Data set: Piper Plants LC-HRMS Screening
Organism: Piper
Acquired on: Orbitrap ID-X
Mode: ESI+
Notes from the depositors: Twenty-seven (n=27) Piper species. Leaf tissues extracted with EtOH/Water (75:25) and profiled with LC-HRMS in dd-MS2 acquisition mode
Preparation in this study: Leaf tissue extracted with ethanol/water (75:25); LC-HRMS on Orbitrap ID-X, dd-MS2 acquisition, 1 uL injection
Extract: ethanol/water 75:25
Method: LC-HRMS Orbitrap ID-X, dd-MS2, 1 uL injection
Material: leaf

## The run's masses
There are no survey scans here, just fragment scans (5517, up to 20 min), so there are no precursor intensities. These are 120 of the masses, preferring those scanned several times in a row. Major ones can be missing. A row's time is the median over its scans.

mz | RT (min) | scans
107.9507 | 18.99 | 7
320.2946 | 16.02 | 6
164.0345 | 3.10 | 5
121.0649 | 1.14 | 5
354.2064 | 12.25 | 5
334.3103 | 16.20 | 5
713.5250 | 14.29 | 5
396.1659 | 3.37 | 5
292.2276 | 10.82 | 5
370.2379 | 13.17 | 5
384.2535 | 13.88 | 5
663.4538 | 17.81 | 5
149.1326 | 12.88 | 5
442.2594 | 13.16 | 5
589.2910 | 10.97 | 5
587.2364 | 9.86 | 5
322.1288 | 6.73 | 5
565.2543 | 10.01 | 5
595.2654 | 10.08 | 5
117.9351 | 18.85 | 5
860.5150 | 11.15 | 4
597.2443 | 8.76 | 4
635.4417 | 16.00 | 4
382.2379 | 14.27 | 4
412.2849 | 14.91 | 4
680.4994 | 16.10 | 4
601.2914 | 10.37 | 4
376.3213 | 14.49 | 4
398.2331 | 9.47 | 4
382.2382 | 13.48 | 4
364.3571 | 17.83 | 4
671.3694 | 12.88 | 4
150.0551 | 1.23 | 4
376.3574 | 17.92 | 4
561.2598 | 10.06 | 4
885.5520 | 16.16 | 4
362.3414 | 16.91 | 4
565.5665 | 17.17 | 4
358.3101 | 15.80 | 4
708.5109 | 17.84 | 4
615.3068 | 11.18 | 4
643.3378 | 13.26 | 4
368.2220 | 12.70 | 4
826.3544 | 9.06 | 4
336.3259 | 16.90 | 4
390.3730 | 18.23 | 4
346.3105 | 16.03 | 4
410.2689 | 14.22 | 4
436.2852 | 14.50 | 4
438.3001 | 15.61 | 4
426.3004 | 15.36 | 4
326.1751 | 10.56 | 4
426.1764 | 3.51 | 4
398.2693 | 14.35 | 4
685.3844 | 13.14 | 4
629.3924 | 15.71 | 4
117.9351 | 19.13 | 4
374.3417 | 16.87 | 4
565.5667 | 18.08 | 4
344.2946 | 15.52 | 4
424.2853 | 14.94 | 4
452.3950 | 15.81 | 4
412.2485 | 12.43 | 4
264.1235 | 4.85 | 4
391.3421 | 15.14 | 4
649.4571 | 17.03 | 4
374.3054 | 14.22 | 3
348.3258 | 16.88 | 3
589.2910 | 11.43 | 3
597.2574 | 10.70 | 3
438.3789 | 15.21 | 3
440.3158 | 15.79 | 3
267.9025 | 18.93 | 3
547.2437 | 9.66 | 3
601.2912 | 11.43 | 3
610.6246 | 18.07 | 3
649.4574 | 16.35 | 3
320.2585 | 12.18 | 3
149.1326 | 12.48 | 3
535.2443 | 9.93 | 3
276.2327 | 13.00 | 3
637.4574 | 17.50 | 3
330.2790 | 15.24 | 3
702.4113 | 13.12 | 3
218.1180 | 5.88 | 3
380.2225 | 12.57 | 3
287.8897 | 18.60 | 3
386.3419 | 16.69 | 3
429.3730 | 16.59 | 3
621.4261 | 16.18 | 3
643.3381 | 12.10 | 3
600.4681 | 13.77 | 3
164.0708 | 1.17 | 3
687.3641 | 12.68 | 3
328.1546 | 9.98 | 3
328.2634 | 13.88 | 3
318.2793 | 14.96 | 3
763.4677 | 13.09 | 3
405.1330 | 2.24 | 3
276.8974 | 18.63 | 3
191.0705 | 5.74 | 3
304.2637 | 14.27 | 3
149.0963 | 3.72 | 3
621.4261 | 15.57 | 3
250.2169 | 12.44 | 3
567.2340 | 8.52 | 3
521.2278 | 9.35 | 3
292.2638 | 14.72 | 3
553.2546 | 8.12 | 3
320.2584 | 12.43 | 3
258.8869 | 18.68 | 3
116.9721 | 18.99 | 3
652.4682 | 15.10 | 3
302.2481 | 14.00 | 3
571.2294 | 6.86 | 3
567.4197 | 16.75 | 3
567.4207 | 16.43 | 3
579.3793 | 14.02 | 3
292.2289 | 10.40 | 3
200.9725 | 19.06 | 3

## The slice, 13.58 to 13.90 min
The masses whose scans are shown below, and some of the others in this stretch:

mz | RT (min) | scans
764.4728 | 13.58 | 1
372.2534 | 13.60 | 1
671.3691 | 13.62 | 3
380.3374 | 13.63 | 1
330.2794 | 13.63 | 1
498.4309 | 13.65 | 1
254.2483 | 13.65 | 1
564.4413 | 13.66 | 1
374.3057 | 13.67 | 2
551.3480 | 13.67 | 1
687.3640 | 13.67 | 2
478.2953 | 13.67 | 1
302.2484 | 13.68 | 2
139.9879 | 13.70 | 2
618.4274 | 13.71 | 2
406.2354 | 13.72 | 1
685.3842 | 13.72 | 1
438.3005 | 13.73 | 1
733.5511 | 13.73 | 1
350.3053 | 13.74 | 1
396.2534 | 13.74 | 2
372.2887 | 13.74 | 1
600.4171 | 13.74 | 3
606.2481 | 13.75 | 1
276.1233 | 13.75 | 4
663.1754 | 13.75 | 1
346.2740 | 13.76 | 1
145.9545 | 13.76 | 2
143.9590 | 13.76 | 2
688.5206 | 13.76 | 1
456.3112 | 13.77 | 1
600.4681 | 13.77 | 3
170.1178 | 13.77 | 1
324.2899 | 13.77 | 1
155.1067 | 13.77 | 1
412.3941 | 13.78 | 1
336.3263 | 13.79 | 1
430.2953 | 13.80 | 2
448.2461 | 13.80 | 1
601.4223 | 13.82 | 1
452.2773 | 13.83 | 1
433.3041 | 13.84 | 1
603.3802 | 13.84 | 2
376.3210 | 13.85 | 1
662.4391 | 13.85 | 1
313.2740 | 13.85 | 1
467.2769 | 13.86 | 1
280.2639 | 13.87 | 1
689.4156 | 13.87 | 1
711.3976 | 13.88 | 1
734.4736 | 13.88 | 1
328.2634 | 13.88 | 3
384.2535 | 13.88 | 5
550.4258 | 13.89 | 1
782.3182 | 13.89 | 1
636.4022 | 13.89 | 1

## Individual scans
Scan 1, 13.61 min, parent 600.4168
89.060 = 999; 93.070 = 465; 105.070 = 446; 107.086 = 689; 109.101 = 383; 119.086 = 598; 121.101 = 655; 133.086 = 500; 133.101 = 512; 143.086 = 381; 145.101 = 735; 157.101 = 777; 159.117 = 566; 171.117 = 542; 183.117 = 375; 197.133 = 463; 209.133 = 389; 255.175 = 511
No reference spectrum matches. No confident formula. Fragments with one fitting formula: 171.117 C13H15+, 159.117 C12H15+, 157.101 C12H13+, 145.101 C11H13+, 143.086 C11H11+, 133.101 C10H13+, 133.086 C6H13O3+, 121.101 C9H13+, 119.086 C9H11+, 109.101 C8H13+, 107.086 C8H11+, 105.070 C8H9+, 93.070 C7H9+, 89.060 C4H9O2+. Possible markers: 133.086 (polyethylene glycol unit), 89.060 (polyethylene glycol unit).

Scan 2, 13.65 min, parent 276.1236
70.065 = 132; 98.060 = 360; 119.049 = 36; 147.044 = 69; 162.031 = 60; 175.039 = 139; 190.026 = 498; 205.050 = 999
Composition C15H18NO4+; not identified further. (p = 1.00).
Peaks: 70.065 C4H8N+ | 98.060 C5H8NO+ | 147.044 C9H7O2+ | 175.039 C10H7O3+ | 190.026 C10H6O4+• | 205.050 C11H9O4+

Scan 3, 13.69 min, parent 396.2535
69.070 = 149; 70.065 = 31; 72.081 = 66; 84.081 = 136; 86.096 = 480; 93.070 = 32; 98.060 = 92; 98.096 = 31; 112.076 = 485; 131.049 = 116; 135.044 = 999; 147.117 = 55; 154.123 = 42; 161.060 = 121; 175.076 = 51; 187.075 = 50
Formula C25H33NO3, ion [M+H]+. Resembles Piperchabamide c (O=C(C=CC=CCCCCCCC=Cc1ccc2c(c1)OCO2)N1CCCCC1) but not peak for peak; possibly an isomer. Chain, branch and double-bond positions are not determined.
Peaks: 69.070 C5H9+ | 70.065 C4H8N+ | 84.081 C5H10N+ | 86.096 C5H12N+ | 93.070 C7H9+ | 98.096 C6H12N+ | 112.076 C6H10NO+ | 131.049 C9H7O+ | 135.044 C8H7O2+ | 161.060 C10H9O2+ | 175.076 C11H11O2+ | 187.075 C12H11O2+

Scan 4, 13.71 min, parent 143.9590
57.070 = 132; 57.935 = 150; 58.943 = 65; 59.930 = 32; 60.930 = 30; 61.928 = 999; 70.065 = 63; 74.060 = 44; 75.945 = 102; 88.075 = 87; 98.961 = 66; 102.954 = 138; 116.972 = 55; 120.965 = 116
Reads as inorganic or metal-containing ion. (p = 0.80)

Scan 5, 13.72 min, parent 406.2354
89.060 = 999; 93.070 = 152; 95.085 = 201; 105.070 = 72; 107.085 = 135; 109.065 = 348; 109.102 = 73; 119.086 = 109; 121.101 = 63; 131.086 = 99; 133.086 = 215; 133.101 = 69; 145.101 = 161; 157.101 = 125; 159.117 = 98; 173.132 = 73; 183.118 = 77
Tentatively guineensine, CC(C)CNC(=O)C=CC=CCCCCCCC=Cc1ccc2c(c1)OCO2 or a related isomer (C24H33NO3, [M+Na]+). This ion alone may not settle the call. (p = 0.63).
Peaks: 93.070 C7H9+ | 95.085 C7H11+ | 105.070 C8H9+ | 107.085 C8H11+ | 109.065 C7H9O+ | 109.102 C8H13+ | 119.086 C9H11+ | 121.101 C9H13+ | 131.086 C10H11+ | 133.101 C10H13+ | 145.101 C11H13+ | 157.101 C12H13+ | 159.117 C12H15+ | 173.132 C13H17+

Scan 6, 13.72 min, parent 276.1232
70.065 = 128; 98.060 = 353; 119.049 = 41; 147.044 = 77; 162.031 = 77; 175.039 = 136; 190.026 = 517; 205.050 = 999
Composition C15H18NO4+; not identified further. (p = 1.00).
Peaks: 70.065 C4H8N+ | 98.060 C5H8NO+ | 119.049 C8H7O+ | 147.044 C9H7O2+ | 175.039 C10H7O3+ | 190.026 C10H6O4+• | 205.050 C11H9O4+

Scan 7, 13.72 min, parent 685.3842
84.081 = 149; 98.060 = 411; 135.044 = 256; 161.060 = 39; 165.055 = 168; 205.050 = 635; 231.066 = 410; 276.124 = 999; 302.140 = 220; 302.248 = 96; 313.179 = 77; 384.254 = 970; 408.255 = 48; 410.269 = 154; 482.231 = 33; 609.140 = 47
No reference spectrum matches. No confident formula. Fragments with one fitting formula: 98.060 C5H8NO+, 84.081 C5H10N+.

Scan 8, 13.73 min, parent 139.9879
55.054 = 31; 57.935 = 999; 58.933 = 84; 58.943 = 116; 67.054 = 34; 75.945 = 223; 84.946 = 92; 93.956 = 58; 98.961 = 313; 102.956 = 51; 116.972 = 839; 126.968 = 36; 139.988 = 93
Reads as inorganic or metal-containing ion. (p = 0.80)

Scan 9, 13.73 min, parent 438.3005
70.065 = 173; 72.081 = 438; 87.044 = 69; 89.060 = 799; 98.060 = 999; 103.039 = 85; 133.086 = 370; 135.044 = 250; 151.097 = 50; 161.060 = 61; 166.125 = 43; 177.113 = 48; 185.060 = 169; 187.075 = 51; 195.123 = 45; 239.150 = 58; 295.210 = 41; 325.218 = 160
Ion formula probably C28H40NO3+. (p = 0.62).
Peaks: 70.065 C4H8N+ | 72.081 C4H10N+ | 87.044 C4H7O2+ | 98.060 C5H8NO+ | 103.039 C4H7O3+ | 135.044 C8H7O2+ | 161.060 C10H9O2+ | 185.060 C12H9O2+ | 187.075 C12H11O2+

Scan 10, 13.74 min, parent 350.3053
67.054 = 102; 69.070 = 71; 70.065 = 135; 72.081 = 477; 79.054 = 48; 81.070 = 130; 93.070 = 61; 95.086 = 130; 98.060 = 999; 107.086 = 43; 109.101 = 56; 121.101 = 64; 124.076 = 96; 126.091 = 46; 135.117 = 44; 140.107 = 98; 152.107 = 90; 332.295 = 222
C22H40NO2+; most likely C22H39NO2 as [M+H]+. No structure assigned. (p = 0.94).
Peaks: 67.054 C5H7+ | 69.070 C5H9+ | 70.065 C4H8N+ | 72.081 C4H10N+ | 79.054 C6H7+ | 81.070 C6H9+ | 93.070 C7H9+ | 95.086 C7H11+ | 98.060 C5H8NO+ | 107.086 C8H11+ | 109.101 C8H13+ | 121.101 C9H13+ | 124.076 C7H10NO+ | 126.091 C7H12NO+ | 135.117 C10H15+ | 140.107 C8H14NO+ | 152.107 C9H14NO+ | 332.295 C22H38NO+

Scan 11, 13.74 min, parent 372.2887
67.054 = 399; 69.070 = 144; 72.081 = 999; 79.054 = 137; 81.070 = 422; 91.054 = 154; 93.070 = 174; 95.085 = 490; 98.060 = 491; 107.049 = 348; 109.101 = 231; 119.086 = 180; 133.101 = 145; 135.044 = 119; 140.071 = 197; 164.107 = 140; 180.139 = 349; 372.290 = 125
C22H39NNaO2+; most likely C22H39NO2 as [M+Na]+. No structure assigned. This ion alone may not settle the call. (p = 0.82).
Peaks: 67.054 C5H7+ | 69.070 C5H9+ | 72.081 C4H10N+ | 79.054 C6H7+ | 81.070 C6H9+ | 91.054 C7H7+ | 93.070 C7H9+ | 95.085 C7H11+ | 98.060 C5H8NO+ | 107.049 C7H7O+ | 109.101 C8H13+ | 119.086 C9H11+ | 133.101 C10H13+ | 135.044 C8H7O2+ | 140.071 C7H10NO2+ | 164.107 C10H14NO+ | 180.139 C11H18NO+ | 372.290 C22H39NNaO2+ precursor

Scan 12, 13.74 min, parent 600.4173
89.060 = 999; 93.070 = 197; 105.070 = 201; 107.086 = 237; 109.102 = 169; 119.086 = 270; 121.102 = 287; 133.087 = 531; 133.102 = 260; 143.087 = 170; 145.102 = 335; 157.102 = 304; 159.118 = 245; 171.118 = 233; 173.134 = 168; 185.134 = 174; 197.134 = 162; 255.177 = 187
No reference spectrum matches. No confident formula. Fragments with one fitting formula: 93.070 C7H9+, 89.060 C4H9O2+. Possible markers: 89.060 (polyethylene glycol unit).

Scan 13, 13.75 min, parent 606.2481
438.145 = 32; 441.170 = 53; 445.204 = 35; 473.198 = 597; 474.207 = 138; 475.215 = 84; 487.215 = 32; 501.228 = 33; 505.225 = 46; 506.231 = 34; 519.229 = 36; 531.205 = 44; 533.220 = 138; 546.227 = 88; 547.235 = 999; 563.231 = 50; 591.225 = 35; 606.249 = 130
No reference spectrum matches. Tentative formulas, best first: C29H40N3O9S+, score 0.13.

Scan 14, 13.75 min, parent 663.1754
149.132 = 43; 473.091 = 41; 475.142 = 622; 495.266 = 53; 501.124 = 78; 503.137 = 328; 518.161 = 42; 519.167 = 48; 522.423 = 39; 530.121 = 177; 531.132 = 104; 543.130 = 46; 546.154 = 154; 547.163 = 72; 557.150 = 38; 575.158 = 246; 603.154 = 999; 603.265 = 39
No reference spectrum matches. No confident formula. Mass differences fit C2H4O2 to 603.154, C5H8O4 to 531.132.

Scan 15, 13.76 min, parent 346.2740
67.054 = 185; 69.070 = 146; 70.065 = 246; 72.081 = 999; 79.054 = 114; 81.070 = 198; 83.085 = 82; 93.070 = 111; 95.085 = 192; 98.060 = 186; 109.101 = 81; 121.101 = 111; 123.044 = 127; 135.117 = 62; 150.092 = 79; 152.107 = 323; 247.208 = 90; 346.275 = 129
C22H36NO2+; most likely C22H35NO2 as [M+H]+. No structure assigned. (p = 0.78).
Peaks: 67.054 C5H7+ | 69.070 C5H9+ | 70.065 C4H8N+ | 72.081 C4H10N+ | 79.054 C6H7+ | 81.070 C6H9+ | 83.085 C6H11+ | 93.070 C7H9+ | 95.085 C7H11+ | 98.060 C5H8NO+ | 109.101 C8H13+ | 121.101 C9H13+ | 123.044 C7H7O2+ | 135.117 C10H15+ | 150.092 C9H12NO+ | 152.107 C9H14NO+ | 346.275 C22H36NO2+ precursor

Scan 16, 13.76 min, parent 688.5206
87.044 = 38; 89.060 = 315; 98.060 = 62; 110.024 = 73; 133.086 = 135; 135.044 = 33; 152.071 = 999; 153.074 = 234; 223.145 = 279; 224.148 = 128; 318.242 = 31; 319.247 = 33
Ion formula probably C34H74NO12+. (p = 0.58).
Peaks: 89.060 C4H9O2+ | 133.086 C6H13O3+ | 152.071 C8H10NO2+

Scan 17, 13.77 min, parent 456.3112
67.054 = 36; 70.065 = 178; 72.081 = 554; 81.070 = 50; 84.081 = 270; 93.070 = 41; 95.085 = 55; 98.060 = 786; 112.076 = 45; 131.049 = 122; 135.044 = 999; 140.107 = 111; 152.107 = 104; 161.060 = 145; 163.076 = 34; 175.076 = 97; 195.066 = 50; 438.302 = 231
Composition C28H42NO4+; not identified further. (p = 0.99).
Peaks: 70.065 C4H8N+ | 72.081 C4H10N+ | 81.070 C6H9+ | 84.081 C5H10N+ | 93.070 C7H9+ | 95.085 C7H11+ | 98.060 C5H8NO+ | 112.076 C6H10NO+ | 131.049 C9H7O+ | 135.044 C8H7O2+ | 140.107 C8H14NO+ | 152.107 C9H14NO+ | 161.060 C10H9O2+ | 175.076 C11H11O2+ | 195.066 C10H11O4+

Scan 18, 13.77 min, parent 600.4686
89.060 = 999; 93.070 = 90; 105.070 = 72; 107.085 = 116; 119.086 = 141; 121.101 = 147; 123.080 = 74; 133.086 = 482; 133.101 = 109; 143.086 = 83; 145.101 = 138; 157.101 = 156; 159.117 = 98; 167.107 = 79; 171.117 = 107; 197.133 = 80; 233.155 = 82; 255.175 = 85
Likely Polidocanol, CCCCCCCCCCCCOCCOCCOCCOCCOCCOCCOCCOCCOCCO or a close isomer (C30H62O10, [M+NH4]+). This scan alone may not settle the call. (p = 0.73).
Peaks: 89.060 C4H9O2+ | 93.070 C7H9+ | 105.070 C8H9+ | 107.085 C8H11+ | 119.086 C9H11+ | 121.101 C9H13+ | 123.080 C8H11O+ | 133.086 C6H13O3+ | 133.101 C10H13+ | 143.086 C11H11+ | 145.101 C11H13+ | 157.101 C12H13+ | 159.117 C12H15+ | 167.107 C10H15O2+ | 171.117 C13H15+ | 197.133 C15H17+ | 255.175 C18H23O+

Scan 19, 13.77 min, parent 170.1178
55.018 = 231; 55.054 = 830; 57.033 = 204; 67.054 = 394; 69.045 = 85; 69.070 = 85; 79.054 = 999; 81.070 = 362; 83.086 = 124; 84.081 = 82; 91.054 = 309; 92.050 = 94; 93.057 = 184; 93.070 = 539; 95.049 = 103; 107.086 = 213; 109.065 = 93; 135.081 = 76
Composition C9H16NO2+; not identified further. (p = 0.99).
Peaks: 55.018 C3H3O+ | 55.054 C4H7+ | 57.033 C3H5O+ | 67.054 C5H7+ | 69.070 C5H9+ | 79.054 C6H7+ | 81.070 C6H9+ | 83.086 C6H11+ | 84.081 C5H10N+ | 91.054 C7H7+ | 92.050 C6H6N+ | 93.057 C6H7N+• | 93.070 C7H9+ | 95.049 C6H7O+ | 107.086 C8H11+ | 109.065 C7H9O+ | 135.081 C9H11O+

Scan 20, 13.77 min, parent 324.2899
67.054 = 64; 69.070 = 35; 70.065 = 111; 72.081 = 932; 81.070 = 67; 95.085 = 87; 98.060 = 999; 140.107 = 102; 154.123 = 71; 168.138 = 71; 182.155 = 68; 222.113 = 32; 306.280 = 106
A weak lead: FA 16:1;O amide of pyrrolidine, C20H37NO2, [M+H]+. (p = 0.61).
Peaks: 67.054 C5H7+ | 70.065 C4H8N+ | 72.081 C4H10N+ | 81.070 C6H9+ | 95.085 C7H11+ | 98.060 C5H8NO+ | 140.107 C8H14NO+ | 154.123 C9H16NO+ | 168.138 C10H18NO+ | 306.280 C20H36NO+

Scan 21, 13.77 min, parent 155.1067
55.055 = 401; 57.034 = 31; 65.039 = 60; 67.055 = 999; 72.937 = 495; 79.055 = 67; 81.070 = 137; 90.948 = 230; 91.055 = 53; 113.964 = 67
C9H15O2+; most likely C9H14O2 as [M+H]+. No structure assigned. (p = 0.86).
Peaks: 55.055 C4H7+ | 65.039 C5H5+ | 67.055 C5H7+ | 79.055 C6H7+ | 81.070 C6H9+ | 91.055 C7H7+

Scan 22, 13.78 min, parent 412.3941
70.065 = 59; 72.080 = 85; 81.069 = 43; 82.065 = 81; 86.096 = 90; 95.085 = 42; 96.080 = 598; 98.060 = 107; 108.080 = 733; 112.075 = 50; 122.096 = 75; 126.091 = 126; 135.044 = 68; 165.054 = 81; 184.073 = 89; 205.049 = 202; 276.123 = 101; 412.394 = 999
C29H50N+; most likely C29H49N as [M+H]+. No structure assigned. This scan alone may not settle the call. (p = 0.78).
Structure candidates for C29H49N [M+H]+, most likely first: CCC(CCC(C)C1CCC2C3CCC4=CC(=N)CCC4(C)C3CCC12C)C(C)C (in silico): 17% | other: 83%
Peaks: 70.065 C4H8N+ | 72.080 C4H10N+ | 81.069 C6H9+ | 82.065 C5H8N+ | 86.096 C5H12N+ | 95.085 C7H11+ | 96.080 C6H10N+ | 108.080 C7H10N+ | 122.096 C8H12N+ | 412.394 C29H50N+ precursor

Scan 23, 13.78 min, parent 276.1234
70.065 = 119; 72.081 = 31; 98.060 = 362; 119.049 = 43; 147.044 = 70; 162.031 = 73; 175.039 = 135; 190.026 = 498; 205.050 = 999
Composition C15H18NO4+; not identified further. (p = 1.00).
Peaks: 70.065 C4H8N+ | 98.060 C5H8NO+ | 119.049 C8H7O+ | 147.044 C9H7O2+ | 175.039 C10H7O3+ | 190.026 C10H6O4+• | 205.050 C11H9O4+

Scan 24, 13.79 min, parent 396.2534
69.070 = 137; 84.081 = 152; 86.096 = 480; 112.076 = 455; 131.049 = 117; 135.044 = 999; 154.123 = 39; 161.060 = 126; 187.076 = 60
C25H33NO3, [M+H]+: Piperchabamide c or an isomer (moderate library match). O=C(C=CC=CCCCCCCC=Cc1ccc2c(c1)OCO2)N1CCCCC1 Chain isomers are possible.
Peaks: 69.070 C5H9+ | 84.081 C5H10N+ | 86.096 C5H12N+ | 112.076 C6H10NO+ | 131.049 C9H7O+ | 135.044 C8H7O2+ | 161.060 C10H9O2+ | 187.076 C12H11O2+

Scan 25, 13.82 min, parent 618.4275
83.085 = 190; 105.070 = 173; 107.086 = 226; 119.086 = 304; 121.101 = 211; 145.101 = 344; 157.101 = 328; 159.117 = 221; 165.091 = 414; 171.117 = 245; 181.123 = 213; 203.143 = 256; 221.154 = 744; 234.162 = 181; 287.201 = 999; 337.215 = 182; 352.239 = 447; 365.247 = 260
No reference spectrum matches. Tentative formulas, best first: C38H56N3O4+, score 0.29. Fragments with one fitting formula: 171.117 C13H15+, 165.091 C10H13O2+, 159.117 C12H15+, 157.101 C12H13+, 145.101 C11H13+, 121.101 C9H13+, 119.086 C9H11+, 107.086 C8H11+, 105.070 C8H9+, 83.085 C6H11+.

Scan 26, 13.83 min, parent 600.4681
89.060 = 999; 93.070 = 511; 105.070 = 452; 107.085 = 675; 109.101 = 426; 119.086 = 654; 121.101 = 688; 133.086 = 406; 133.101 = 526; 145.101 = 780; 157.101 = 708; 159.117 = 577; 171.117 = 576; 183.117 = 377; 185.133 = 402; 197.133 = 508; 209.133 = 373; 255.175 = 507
Likely Polidocanol, CCCCCCCCCCCCOCCOCCOCCOCCOCCOCCOCCOCCOCCO or a close isomer (C30H62O10, [M+NH4]+). This scan alone may not settle the call. (p = 0.73).
Peaks: 89.060 C4H9O2+ | 93.070 C7H9+ | 105.070 C8H9+ | 107.085 C8H11+ | 109.101 C8H13+ | 119.086 C9H11+ | 121.101 C9H13+ | 133.086 C6H13O3+ | 133.101 C10H13+ | 145.101 C11H13+ | 157.101 C12H13+ | 159.117 C12H15+ | 171.117 C13H15+ | 183.117 C14H15+ | 185.133 C14H17+ | 197.133 C15H17+ | 209.133 C16H17+

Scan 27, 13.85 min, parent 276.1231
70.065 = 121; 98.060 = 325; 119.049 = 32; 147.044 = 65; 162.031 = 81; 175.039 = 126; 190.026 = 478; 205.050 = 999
Composition C15H18NO4+; not identified further. (p = 1.00).
Peaks: 70.065 C4H8N+ | 98.060 C5H8NO+ | 147.044 C9H7O2+ | 175.039 C10H7O3+ | 190.026 C10H6O4+• | 205.050 C11H9O4+

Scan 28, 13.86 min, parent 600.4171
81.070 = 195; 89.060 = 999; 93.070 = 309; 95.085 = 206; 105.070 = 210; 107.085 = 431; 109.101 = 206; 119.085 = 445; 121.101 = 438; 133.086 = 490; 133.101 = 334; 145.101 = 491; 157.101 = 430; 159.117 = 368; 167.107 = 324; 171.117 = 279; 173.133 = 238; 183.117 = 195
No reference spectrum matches. No confident formula. Fragments with one fitting formula: 173.133 C13H17+, 171.117 C13H15+, 167.107 C10H15O2+, 159.117 C12H15+, 157.101 C12H13+, 145.101 C11H13+, 133.101 C10H13+, 133.086 C6H13O3+, 121.101 C9H13+, 119.085 C9H11+, 109.101 C8H13+, 107.085 C8H11+, 105.070 C8H9+, 95.085 C7H11+, 93.070 C7H9+, 89.060 C4H9O2+, 81.070 C6H9+. Possible markers: 133.086 (polyethylene glycol unit), 89.060 (polyethylene glycol unit).

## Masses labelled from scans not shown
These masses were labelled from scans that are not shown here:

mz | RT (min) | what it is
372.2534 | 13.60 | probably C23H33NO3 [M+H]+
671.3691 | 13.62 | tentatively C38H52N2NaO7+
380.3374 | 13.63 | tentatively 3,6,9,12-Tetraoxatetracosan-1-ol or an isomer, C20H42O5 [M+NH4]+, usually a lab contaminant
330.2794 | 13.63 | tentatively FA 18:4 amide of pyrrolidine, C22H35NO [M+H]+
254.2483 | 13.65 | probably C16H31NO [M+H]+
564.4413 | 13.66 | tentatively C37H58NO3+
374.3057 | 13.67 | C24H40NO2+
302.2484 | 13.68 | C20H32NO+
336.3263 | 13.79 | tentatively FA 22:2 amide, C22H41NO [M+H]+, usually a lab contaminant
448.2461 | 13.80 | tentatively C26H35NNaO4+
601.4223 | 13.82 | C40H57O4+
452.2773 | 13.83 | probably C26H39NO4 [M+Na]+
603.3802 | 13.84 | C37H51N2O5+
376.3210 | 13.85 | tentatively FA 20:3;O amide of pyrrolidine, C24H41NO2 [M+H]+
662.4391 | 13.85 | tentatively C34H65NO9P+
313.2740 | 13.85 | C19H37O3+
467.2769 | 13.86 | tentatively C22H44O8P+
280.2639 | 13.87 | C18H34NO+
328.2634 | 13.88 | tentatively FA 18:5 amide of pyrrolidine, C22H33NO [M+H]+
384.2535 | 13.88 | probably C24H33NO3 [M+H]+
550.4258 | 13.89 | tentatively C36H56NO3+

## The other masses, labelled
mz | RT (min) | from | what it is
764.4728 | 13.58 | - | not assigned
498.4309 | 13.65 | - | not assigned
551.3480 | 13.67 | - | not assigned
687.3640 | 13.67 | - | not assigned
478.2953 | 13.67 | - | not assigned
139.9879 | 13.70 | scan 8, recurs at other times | probably an inorganic or metal-containing ion (perhaps background, or a peak's tail)
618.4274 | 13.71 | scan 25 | not assigned
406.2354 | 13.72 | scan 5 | tentatively guineensine or an isomer, C24H33NO3 [M+Na]+
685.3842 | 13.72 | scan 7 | not assigned
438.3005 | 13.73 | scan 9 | tentatively C28H40NO3+
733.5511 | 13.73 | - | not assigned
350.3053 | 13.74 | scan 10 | probably C22H39NO2 [M+H]+
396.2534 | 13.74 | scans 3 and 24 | tentatively Piperchabamide c or an isomer, C25H33NO3 [M+H]+
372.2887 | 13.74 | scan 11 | probably C22H39NO2 [M+Na]+
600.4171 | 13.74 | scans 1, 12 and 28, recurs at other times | not assigned (perhaps background, or a peak's tail)
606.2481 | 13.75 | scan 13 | not assigned
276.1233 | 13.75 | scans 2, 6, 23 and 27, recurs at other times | C15H18NO4+ (perhaps background, or a peak's tail)
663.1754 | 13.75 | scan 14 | not assigned
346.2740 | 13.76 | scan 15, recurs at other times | probably C22H35NO2 [M+H]+ (perhaps background, or a peak's tail)
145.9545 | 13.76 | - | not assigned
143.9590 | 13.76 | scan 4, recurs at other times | probably an inorganic or metal-containing ion (perhaps background, or a peak's tail)
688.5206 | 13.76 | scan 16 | tentatively C34H74NO12+
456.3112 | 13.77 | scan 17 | C28H42NO4+
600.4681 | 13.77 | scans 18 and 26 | likely Polidocanol or an isomer, C30H62O10 [M+NH4]+, usually a lab contaminant
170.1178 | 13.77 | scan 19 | C9H16NO2+
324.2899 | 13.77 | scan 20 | tentatively FA 16:1;O amide of pyrrolidine, C20H37NO2 [M+H]+
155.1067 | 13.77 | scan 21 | probably C9H14O2 [M+H]+
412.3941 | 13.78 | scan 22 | probably C29H49N [M+H]+
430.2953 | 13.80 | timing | probably [M+H]+ of the molecule that gives 452.2773 (C26H39NO4)
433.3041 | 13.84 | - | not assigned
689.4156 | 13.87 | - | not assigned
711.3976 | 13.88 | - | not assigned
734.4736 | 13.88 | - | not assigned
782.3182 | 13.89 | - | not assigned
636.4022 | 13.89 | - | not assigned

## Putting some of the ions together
- At 13.83 min, 2 masses probably come from one molecule, C26H39NO4: 452.2773 [M+Na]+ and 430.2953 [M+H]+.